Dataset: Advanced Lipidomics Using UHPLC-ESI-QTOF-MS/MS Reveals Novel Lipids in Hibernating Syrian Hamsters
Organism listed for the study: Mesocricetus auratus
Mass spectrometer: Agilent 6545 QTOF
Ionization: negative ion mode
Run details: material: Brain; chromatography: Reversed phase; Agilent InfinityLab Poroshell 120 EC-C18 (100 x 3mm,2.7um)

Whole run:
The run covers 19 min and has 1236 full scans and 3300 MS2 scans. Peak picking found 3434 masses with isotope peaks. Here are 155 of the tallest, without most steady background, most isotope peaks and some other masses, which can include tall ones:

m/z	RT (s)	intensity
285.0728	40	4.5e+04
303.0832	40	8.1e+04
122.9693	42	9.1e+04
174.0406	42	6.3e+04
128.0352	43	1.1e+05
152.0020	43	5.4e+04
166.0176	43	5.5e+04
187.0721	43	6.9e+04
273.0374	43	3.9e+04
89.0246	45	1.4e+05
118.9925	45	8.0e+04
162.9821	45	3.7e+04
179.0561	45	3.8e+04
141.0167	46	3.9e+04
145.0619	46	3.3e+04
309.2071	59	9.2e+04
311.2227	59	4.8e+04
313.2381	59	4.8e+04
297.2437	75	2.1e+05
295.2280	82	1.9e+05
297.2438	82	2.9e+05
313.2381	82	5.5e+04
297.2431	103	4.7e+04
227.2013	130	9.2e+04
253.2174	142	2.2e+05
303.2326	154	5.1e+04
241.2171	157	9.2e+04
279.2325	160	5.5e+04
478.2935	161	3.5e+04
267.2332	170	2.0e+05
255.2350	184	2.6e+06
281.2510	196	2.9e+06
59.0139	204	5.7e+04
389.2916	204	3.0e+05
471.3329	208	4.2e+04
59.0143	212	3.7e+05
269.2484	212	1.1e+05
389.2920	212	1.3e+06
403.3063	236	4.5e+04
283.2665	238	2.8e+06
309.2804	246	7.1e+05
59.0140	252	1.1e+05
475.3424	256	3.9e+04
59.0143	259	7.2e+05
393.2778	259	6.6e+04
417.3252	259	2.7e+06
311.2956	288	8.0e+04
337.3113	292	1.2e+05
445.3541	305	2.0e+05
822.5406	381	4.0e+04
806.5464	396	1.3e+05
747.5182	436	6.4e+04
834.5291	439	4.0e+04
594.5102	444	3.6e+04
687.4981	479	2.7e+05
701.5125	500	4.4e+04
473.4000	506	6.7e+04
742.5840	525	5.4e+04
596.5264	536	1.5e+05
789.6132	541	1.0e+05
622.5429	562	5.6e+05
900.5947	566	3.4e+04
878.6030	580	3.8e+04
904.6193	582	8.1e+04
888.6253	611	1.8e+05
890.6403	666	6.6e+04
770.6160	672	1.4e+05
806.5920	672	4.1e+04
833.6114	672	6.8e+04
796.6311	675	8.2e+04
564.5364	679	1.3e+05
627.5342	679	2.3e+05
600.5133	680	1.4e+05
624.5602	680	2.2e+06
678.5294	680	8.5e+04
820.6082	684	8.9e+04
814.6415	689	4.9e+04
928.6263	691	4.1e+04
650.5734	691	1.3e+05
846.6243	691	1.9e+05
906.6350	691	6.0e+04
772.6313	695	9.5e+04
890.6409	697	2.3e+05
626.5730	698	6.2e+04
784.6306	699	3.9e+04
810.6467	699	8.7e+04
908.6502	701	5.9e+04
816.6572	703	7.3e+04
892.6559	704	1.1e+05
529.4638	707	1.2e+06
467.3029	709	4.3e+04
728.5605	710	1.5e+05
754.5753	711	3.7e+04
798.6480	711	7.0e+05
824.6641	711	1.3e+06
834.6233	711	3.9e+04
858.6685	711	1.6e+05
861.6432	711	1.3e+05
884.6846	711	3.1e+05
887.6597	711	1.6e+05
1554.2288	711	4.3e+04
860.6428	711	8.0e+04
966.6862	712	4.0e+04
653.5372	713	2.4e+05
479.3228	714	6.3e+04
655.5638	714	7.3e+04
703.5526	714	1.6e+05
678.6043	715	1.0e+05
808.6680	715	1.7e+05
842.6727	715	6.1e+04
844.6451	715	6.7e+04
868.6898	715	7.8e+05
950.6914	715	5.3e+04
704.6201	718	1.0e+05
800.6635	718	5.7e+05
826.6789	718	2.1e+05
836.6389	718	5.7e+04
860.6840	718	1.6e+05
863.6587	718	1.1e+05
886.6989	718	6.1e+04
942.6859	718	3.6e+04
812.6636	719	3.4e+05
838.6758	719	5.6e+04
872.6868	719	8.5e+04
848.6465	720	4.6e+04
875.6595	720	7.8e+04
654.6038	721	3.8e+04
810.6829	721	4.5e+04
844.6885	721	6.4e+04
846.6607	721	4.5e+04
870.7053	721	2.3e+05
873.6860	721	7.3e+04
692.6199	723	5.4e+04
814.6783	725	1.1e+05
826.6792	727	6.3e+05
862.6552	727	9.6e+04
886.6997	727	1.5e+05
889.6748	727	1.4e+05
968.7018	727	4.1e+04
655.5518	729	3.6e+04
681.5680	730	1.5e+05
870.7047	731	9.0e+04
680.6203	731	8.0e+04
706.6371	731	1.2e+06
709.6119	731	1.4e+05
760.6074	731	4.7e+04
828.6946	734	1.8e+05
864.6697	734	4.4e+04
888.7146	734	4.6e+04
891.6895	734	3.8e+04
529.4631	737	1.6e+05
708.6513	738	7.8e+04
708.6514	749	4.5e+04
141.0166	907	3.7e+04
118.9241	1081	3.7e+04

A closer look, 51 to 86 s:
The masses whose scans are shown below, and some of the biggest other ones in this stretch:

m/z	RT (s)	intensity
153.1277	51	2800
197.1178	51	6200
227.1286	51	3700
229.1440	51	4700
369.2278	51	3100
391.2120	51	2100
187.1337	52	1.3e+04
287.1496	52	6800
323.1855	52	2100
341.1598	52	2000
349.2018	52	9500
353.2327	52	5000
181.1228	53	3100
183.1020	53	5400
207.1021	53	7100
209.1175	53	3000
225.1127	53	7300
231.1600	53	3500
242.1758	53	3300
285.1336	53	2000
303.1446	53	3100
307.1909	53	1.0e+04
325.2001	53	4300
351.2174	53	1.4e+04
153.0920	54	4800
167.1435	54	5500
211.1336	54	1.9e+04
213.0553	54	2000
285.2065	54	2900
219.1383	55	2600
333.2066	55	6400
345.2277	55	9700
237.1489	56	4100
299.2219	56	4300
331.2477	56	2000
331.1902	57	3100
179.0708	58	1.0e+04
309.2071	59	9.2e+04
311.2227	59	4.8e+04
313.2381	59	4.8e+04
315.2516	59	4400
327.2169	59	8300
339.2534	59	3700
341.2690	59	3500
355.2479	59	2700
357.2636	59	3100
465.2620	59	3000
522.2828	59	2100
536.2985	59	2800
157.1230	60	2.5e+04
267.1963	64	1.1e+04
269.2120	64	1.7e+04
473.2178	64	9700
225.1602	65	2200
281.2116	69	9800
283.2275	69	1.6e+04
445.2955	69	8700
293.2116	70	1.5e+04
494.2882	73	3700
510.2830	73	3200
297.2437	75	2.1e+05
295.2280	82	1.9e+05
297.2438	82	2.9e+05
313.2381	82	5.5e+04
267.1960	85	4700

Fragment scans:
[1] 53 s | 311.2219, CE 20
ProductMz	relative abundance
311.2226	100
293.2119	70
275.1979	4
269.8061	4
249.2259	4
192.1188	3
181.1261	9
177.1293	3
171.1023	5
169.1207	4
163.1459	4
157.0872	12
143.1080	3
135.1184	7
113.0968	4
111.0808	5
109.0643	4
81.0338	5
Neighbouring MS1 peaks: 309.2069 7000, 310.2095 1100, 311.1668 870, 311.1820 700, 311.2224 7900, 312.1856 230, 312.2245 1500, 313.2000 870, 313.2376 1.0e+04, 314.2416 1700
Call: Composition C18H31O4-; not identified further.
Fragment ions:
81.0338: C5H5O-
111.0808: C7H11O-
113.0968: C7H13O- (loss of C11H18O3)
135.1184: C10H15- (loss of C8H16O4)
143.1080: C8H15O2- (loss of C10H16O2)
157.0872: C8H13O3- (loss of C10H18O)
171.1023: C9H15O3- (loss of C9H16O)
293.2119: C18H29O3- (loss of H2O)
311.2226: precursor

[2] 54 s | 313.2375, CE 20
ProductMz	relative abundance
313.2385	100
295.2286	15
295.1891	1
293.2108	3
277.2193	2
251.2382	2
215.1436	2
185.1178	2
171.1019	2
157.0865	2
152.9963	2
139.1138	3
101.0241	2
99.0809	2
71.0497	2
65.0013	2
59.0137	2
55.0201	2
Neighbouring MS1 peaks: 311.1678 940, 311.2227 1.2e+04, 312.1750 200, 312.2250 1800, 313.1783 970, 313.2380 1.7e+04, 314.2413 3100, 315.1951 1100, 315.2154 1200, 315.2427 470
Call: Composition C18H33O4-; not identified further. Class: Fatty Acyls.
Fragment ions:
59.0137: C2H3O2-
71.0497: C4H7O-
99.0809: C6H11O-
101.0241: C4H5O3-
157.0865: C8H13O3- (loss of C10H20O)
171.1019: C9H15O3- (loss of C9H18O)
185.1178: C10H17O3- (loss of C8H16O)
215.1436: C15H19O-
251.2382: C17H31O- (loss of CH2O3)
295.2286: C18H31O3- (loss of H2O)
313.2385: precursor

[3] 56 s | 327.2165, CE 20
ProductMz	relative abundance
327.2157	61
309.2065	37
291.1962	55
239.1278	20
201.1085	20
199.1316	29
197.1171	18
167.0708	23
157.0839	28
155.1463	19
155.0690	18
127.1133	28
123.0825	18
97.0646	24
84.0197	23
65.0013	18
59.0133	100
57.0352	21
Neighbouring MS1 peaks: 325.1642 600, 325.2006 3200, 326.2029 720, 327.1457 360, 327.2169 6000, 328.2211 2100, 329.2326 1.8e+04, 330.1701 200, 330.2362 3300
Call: Composition C18H31O5-; not identified further.
Fragment ions:
57.0352: C3H5O-
59.0133: C2H3O2-
127.1133: C8H15O-
167.0708: C9H11O3- (loss of C9H20O2)
197.1171: C11H17O3- (loss of C7H14O2)
239.1278: C13H19O4- (loss of C5H12O)
291.1962: C18H27O3- (loss of 2 H2O)
309.2065: C18H29O4- (loss of H2O)
327.2157: precursor

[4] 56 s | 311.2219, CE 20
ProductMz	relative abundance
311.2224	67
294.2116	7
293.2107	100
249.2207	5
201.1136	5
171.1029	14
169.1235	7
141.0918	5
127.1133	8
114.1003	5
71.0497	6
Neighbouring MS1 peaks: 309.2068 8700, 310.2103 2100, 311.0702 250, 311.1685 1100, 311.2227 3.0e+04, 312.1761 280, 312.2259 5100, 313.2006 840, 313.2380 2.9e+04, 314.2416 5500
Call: Composition C18H31O4-; not identified further.
Fragment ions:
71.0497: C4H7O-
127.1133: C8H15O- (loss of C10H16O3)
141.0918: C8H13O2- (loss of C10H18O2)
169.1235: C10H17O2- (loss of C8H14O2)
171.1029: C9H15O3- (loss of C9H16O)
201.1136: C10H17O4- (loss of C8H14)
249.2207: C17H29O- (loss of CH2O3)
293.2107: C18H29O3- (loss of H2O)
311.2224: precursor

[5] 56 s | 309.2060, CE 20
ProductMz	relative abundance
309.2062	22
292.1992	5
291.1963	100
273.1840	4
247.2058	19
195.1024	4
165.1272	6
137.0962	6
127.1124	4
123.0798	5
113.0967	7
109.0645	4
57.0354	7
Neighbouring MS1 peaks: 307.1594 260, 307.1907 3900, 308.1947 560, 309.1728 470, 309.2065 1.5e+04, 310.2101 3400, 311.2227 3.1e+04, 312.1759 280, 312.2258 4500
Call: Ion C18H29O4-, likely [M-H]- of C18H30O4; structure open.
Fragment ions:
57.0354: C3H5O-
113.0967: C7H13O- (loss of C11H16O3)
127.1124: C8H15O- (loss of C10H14O3)
137.0962: C9H13O- (loss of C9H16O3)
165.1272: C11H17O- (loss of C7H12O3)
195.1024: C11H15O3- (loss of C7H14O)
247.2058: C17H27O- (loss of CH2O3)
291.1963: C18H27O3- (loss of H2O)
309.2062: precursor
Candidates for C18H30O4 [M-H]-, with the chance of each:
8-(3-hydroxy-5-oxo-2-pent-2-enylcyclopentyl)octanoic acid, CCC=CCC1C(O)CC(=O)C1CCCCCCCC(=O)O (4%)
not listed (96%)

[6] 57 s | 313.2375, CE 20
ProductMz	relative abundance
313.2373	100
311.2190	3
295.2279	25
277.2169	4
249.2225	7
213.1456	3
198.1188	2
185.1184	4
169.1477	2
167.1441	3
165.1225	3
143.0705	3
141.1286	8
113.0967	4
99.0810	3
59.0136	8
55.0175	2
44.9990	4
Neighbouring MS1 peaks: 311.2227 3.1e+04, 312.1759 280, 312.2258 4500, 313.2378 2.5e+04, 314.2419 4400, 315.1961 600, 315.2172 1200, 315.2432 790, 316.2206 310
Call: Composition C18H33O4-; not identified further.
Fragment ions:
44.9990: CHO2-
59.0136: C2H3O2-
99.0810: C6H11O-
113.0967: C7H13O-
141.1286: C9H17O- (loss of C9H16O3)
143.0705: C7H11O3- (loss of C11H22O)
167.1441: C11H19O- (loss of C7H14O3)
185.1184: C10H17O3- (loss of C8H16O)
249.2225: C17H29O- (loss of CH2O2 + H2O)
277.2169: C18H29O2- (loss of 2 H2O)
295.2279: C18H31O3- (loss of H2O)
313.2373: precursor

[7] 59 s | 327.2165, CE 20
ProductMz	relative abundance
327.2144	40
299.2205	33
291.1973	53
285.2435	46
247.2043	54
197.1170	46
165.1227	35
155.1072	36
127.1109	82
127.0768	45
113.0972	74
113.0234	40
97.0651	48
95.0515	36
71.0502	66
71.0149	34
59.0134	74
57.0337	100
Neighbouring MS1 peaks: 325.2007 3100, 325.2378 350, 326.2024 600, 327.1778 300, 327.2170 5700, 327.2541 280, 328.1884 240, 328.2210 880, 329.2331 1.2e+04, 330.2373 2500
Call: Ion formula probably C18H31O5-.

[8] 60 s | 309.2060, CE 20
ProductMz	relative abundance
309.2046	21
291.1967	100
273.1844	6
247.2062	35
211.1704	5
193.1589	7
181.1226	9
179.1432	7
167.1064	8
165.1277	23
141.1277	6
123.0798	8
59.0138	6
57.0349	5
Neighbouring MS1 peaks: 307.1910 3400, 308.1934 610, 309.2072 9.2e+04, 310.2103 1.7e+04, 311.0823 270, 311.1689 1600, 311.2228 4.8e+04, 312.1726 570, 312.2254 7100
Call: Composition C18H29O4-; not identified further.
Fragment ions:
57.0349: C3H5O-
59.0138: C2H3O2-
141.1277: C9H17O- (loss of C9H12O3)
165.1277: C11H17O- (loss of C7H12O3)
167.1064: C10H15O2- (loss of C8H14O2)
179.1432: C12H19O- (loss of C6H10O3)
181.1226: C11H17O2- (loss of C7H12O2)
193.1589: C13H21O- (loss of C5H8O3)
211.1704: C13H23O2- (loss of C5H6O2)
247.2062: C17H27O- (loss of CH2O3)
273.1844: C18H25O2- (loss of 2 H2O)
291.1967: C18H27O3- (loss of H2O)
309.2046: precursor

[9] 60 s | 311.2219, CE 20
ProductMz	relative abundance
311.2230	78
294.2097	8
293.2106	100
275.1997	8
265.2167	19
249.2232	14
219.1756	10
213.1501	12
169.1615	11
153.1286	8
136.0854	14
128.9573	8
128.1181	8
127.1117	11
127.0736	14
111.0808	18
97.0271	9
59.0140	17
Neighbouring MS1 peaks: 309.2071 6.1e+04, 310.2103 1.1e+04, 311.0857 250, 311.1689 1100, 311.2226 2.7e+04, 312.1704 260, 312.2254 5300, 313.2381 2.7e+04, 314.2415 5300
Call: Composition C18H31O4-; not identified further. Class: Fatty Acyls.
Fragment ions:
59.0140: C2H3O2-
111.0808: C7H11O-
127.1117: C8H15O- (loss of C10H16O3)
153.1286: C10H17O- (loss of C8H14O3)
219.1756: C15H23O- (loss of C3H8O3)
265.2167: C17H29O2- (loss of CH2O2)
293.2106: C18H29O3- (loss of H2O)
311.2230: precursor

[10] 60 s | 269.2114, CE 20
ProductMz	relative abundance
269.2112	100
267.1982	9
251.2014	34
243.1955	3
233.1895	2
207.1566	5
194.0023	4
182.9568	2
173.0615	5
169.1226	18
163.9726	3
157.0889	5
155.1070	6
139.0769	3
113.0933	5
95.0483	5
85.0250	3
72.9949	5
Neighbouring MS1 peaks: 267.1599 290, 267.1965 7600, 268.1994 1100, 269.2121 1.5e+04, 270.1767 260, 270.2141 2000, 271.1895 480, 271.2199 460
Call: Composition C16H29O3-; not identified further.
Fragment ions:
139.0769: C8H11O2- (loss of C8H18O)
155.1070: C9H15O2- (loss of C7H14O)
169.1226: C10H17O2- (loss of C6H12O)
233.1895: C16H25O- (loss of 2 H2O)
243.1955: C14H27O3- (loss of C2H2)
251.2014: C16H27O2- (loss of H2O)
269.2112: precursor

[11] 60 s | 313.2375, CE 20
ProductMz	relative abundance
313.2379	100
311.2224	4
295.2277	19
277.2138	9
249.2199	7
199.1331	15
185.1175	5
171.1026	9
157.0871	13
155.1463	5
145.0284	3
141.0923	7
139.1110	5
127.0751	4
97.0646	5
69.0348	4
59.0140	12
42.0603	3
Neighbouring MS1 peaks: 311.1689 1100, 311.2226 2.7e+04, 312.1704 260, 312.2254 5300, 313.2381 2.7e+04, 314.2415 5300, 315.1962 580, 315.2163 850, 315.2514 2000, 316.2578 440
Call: Composition C18H33O4-; not identified further.
Fragment ions:
59.0140: C2H3O2-
69.0348: C4H5O-
141.0923: C8H13O2- (loss of C10H20O2)
157.0871: C8H13O3- (loss of C10H20O)
171.1026: C9H15O3- (loss of C9H18O)
185.1175: C10H17O3- (loss of C8H16O)
199.1331: C11H19O3- (loss of C7H14O)
295.2277: C18H31O3- (loss of H2O)
313.2379: precursor

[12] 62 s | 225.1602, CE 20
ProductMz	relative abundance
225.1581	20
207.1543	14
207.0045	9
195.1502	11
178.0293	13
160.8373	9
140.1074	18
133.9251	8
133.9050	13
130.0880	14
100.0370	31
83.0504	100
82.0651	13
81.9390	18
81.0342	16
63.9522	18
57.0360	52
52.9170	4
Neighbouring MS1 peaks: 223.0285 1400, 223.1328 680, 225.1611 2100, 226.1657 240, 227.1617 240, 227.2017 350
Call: Composition C12H21N2O2-; not identified further.
Fragment ions:
81.0342: C5H5O- (loss of C7H16N2O)
82.0651: C5H8N- (loss of C7H13NO2)
83.0504: C5H7O- (loss of C7H14N2O)
130.0880: C6H12NO2- (loss of C6H9N)
140.1074: C8H14NO- (loss of C4H7NO)
195.1502: C11H19N2O- (loss of CH2O)
225.1581: precursor

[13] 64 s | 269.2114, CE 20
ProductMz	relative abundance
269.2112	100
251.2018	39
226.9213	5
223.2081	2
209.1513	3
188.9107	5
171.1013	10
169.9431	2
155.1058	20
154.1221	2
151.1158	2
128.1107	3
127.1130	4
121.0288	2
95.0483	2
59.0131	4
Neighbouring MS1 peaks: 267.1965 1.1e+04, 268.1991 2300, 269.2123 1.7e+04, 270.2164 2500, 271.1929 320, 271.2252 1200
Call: Ion formula probably C16H29O3-. This scan alone may not settle the call.
Fragment ions:
59.0131: C2H3O2-
127.1130: C8H15O- (loss of C8H14O2)
171.1013: C9H15O3- (loss of C7H14)
251.2018: C16H27O2- (loss of H2O)
269.2112: precursor

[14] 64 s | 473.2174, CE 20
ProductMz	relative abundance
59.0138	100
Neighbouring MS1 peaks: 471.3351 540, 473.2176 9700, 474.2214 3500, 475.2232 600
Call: Ion formula probably C26H33O8-.
Fragment ions:
59.0138: C2H3O2-
Candidates for C24H30O6 [M+CH3COO]-, with the chance of each:
CC(=O)OCC(=O)C1(O)C(C)CC2C3CCC4=CC(=O)C=CC4(C)C3C(=O)CC21C (24%)
not listed (76%)

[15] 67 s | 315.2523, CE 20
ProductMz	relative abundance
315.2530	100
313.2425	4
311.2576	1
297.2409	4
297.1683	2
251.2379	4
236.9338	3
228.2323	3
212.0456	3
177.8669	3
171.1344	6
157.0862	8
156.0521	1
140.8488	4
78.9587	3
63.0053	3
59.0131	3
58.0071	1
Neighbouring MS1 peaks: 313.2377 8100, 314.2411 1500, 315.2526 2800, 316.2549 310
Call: Neutral losses: H2O to 297.2409. By mass alone: 59.0131 C2H3O2-.

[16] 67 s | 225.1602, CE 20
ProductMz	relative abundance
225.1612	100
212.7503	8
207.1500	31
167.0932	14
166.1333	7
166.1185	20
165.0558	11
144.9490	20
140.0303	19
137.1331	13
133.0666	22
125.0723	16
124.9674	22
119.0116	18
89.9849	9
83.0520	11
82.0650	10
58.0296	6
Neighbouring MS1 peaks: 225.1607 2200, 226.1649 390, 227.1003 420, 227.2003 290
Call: Ion formula probably C12H21N2O2-.

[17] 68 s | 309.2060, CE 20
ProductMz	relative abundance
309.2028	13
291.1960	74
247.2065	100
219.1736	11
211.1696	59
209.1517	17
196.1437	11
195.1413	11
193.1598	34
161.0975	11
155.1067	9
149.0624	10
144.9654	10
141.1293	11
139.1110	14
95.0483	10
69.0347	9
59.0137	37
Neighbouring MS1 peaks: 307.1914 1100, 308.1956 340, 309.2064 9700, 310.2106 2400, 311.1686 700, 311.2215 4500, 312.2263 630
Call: Ion C18H29O4-, likely [M-H]- of C18H30O4; structure open. Class: Fatty Acyls.
Fragment ions:
59.0137: C2H3O2-
69.0347: C4H5O-
155.1067: C9H15O2- (loss of C9H14O2)
161.0975: C11H13O- (loss of C7H16O3)
193.1598: C13H21O- (loss of C5H8O3)
211.1696: C13H23O2- (loss of C5H6O2)
247.2065: C17H27O- (loss of CH2O3)
291.1960: C18H27O3- (loss of H2O)
309.2028: precursor

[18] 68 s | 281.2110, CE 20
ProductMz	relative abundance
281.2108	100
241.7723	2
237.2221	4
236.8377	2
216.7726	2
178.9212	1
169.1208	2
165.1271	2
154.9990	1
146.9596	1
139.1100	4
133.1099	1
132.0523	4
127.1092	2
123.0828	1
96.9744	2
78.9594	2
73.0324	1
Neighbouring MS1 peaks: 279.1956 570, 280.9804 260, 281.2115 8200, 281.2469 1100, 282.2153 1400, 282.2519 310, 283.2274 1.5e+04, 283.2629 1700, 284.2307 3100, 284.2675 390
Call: Ion formula probably C17H29O3-. This scan alone may not settle the call.

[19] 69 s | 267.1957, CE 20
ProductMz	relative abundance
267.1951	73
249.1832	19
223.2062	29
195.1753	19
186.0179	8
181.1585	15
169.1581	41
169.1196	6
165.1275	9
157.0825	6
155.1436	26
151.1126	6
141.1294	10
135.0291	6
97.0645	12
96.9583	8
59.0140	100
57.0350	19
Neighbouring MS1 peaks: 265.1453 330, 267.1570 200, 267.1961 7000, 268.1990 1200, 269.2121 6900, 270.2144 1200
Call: Composition C16H27O3-; not identified further.
Fragment ions:
57.0350: C3H5O-
59.0140: C2H3O2-
151.1126: C10H15O- (loss of C6H12O2)
155.1436: C10H19O- (loss of C6H8O2)
165.1275: C11H17O- (loss of C5H10O2)
181.1585: C12H21O- (loss of C4H6O2)
195.1753: C13H23O- (loss of C3H4O2)
223.2062: C15H27O- (loss of CO2)
267.1951: precursor

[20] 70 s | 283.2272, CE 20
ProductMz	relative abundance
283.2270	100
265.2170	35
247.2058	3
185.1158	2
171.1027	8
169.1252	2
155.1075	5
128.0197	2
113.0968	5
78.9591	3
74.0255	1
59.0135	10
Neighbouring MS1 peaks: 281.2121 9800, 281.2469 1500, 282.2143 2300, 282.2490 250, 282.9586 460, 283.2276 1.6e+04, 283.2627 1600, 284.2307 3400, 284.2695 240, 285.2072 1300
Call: Composition C17H31O3-; not identified further.
Fragment ions:
59.0135: C2H3O2-
113.0968: C7H13O- (loss of C10H18O2)
155.1075: C9H15O2- (loss of C8H16O)
171.1027: C9H15O3- (loss of C8H16)
247.2058: C17H27O- (loss of 2 H2O)
265.2170: C17H29O2- (loss of H2O)
283.2270: precursor

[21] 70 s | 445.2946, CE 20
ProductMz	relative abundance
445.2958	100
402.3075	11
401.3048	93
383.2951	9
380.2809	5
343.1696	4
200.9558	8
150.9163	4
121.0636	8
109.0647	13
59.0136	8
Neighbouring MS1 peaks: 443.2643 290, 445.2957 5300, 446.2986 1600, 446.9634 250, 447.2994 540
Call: Ion C27H41O5-, likely [M-H]- of C27H42O5; structure open.
Fragment ions:
59.0136: C2H3O2-
109.0647: C7H9O-
383.2951: C26H39O2- (loss of CH2O3)
401.3048: C26H41O3- (loss of CO2)
445.2958: precursor

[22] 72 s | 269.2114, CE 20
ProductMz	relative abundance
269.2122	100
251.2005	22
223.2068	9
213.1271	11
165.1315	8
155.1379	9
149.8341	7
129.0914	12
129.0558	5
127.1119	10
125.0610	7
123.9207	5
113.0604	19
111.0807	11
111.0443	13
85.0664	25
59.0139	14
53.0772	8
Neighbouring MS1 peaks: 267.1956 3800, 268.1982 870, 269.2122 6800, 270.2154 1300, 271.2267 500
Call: Composition C16H29O3-; not identified further.
Fragment ions:
59.0139: C2H3O2-
85.0664: C5H9O- (loss of C11H20O2)
111.0443: C6H7O2- (loss of C10H22O)
111.0807: C7H11O- (loss of C9H18O2)
113.0604: C6H9O2- (loss of C10H20O)
125.0610: C7H9O2- (loss of C9H20O)
127.1119: C8H15O- (loss of C8H14O2)
129.0558: C6H9O3- (loss of C10H20)
129.0914: C7H13O2- (loss of C9H16O)
223.2068: C15H27O- (loss of CH2O2)
251.2005: C16H27O2- (loss of H2O)
269.2122: precursor

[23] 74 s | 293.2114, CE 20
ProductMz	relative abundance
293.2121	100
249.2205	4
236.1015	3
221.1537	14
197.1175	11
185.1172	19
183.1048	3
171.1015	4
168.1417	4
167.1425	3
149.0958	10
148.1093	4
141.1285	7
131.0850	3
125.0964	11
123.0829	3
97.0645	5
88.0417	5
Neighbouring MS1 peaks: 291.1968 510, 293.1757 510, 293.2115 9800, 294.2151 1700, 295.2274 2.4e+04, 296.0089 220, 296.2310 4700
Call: Ion C18H29O3-, likely [M-H]- of C18H30O3; structure open.
Fragment ions:
125.0964: C8H13O- (loss of C10H16O2)
141.1285: C9H17O- (loss of C9H12O2)
171.1015: C9H15O3- (loss of C9H14)
185.1172: C10H17O3- (loss of C8H12)
197.1175: C11H17O3- (loss of C7H12)
221.1537: C14H21O2- (loss of C4H8O)
293.2121: precursor

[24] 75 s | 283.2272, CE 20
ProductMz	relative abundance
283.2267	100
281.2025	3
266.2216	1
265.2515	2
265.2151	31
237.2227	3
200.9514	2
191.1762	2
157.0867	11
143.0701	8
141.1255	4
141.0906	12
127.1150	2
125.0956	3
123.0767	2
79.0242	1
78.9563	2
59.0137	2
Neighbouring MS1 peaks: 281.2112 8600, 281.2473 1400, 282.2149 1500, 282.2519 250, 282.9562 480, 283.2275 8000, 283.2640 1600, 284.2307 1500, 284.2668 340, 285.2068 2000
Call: Ion formula probably C17H31O3-. This scan alone may not settle the call.

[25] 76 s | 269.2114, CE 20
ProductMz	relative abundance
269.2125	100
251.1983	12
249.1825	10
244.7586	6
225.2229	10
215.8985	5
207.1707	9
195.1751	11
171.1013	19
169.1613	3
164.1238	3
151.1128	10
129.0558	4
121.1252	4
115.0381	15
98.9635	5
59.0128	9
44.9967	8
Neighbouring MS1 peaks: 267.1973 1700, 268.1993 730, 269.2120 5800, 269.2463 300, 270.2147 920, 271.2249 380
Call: Ion formula probably C16H29O3-.

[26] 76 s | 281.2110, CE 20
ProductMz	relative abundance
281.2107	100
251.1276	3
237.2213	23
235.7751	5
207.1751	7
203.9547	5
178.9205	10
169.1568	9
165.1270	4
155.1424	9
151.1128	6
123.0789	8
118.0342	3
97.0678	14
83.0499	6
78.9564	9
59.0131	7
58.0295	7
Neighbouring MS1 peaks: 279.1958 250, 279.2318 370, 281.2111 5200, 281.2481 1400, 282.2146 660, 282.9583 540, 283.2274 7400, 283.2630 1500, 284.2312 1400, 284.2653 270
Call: Ion formula probably C17H29O3-.

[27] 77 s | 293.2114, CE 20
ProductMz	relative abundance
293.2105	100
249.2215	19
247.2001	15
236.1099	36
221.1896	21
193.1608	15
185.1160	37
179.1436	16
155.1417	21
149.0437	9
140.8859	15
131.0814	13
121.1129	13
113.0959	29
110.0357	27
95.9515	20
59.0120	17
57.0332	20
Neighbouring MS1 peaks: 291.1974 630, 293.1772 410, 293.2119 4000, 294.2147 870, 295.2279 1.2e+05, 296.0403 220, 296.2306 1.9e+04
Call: Ion formula probably C18H29O3-.

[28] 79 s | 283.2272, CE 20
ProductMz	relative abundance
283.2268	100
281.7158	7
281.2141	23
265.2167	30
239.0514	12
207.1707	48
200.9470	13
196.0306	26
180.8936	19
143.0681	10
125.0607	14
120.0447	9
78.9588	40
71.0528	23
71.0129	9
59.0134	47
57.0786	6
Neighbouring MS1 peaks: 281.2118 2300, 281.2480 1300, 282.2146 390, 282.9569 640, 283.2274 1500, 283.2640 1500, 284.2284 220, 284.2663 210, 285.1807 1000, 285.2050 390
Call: Ion formula probably C17H31O3-. The spectrum may be mixed.

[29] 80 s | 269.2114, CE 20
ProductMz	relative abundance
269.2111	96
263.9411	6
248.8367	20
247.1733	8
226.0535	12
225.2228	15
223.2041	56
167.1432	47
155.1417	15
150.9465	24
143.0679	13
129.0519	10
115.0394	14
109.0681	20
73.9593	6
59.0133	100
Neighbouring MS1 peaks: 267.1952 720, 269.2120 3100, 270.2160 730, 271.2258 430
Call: Ion formula probably C16H29O3-.
Fragment ions:
59.0133: C2H3O2-
115.0394: C5H7O3- (loss of C11H22)
167.1432: C11H19O- (loss of C5H10O2)
225.2228: C15H29O- (loss of CO2)
269.2111: precursor

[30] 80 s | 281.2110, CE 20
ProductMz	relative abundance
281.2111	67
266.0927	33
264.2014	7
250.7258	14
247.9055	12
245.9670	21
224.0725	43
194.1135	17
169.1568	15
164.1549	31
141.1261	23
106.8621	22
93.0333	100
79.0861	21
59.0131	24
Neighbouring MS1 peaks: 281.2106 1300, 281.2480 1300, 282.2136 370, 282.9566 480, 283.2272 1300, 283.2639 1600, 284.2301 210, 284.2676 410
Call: Ion formula probably C17H29O3-. This scan alone may not settle the call. The spectrum may be mixed.

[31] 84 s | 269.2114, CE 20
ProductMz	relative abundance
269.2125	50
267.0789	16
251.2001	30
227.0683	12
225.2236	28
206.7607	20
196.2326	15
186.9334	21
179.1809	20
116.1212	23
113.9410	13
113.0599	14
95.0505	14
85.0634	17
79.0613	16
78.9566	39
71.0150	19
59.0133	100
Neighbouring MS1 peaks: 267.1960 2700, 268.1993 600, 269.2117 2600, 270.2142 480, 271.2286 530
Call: Composition C16H29O3-; not identified further.

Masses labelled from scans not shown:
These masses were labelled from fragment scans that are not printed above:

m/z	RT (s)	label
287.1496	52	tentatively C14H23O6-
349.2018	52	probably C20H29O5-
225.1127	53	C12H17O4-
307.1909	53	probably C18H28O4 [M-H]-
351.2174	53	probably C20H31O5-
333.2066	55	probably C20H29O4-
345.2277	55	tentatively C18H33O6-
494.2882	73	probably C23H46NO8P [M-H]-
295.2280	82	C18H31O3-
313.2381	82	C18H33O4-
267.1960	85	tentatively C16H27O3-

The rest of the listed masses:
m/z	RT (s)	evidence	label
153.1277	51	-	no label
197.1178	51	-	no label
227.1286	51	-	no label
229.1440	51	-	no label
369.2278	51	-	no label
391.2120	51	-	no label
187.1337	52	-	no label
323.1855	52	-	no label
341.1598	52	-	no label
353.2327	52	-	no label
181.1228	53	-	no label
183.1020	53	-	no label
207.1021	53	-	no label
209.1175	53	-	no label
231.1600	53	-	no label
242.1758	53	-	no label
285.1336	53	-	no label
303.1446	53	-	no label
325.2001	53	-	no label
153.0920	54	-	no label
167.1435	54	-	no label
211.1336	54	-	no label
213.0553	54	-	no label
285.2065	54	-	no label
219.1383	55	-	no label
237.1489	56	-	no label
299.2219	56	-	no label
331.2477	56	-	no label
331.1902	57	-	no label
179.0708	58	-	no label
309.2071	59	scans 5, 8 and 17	probably C18H30O4 [M-H]-
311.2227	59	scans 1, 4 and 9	C18H31O4-
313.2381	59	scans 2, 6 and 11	C18H33O4-
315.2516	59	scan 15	no label
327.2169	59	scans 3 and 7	C18H31O5-
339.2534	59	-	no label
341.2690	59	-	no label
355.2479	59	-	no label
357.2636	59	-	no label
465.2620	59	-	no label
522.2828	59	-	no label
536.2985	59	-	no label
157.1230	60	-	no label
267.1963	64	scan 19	C16H27O3-
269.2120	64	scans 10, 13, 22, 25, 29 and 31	C16H29O3-
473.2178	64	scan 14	tentatively C26H33O8-
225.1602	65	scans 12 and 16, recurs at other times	C12H21N2O2- (perhaps background, or a peak's tail)
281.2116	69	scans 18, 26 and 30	tentatively C17H29O3-
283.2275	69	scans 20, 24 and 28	C17H31O3-
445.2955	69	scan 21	probably C27H42O5 [M-H]-
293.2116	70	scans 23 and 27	probably C18H30O3 [M-H]-
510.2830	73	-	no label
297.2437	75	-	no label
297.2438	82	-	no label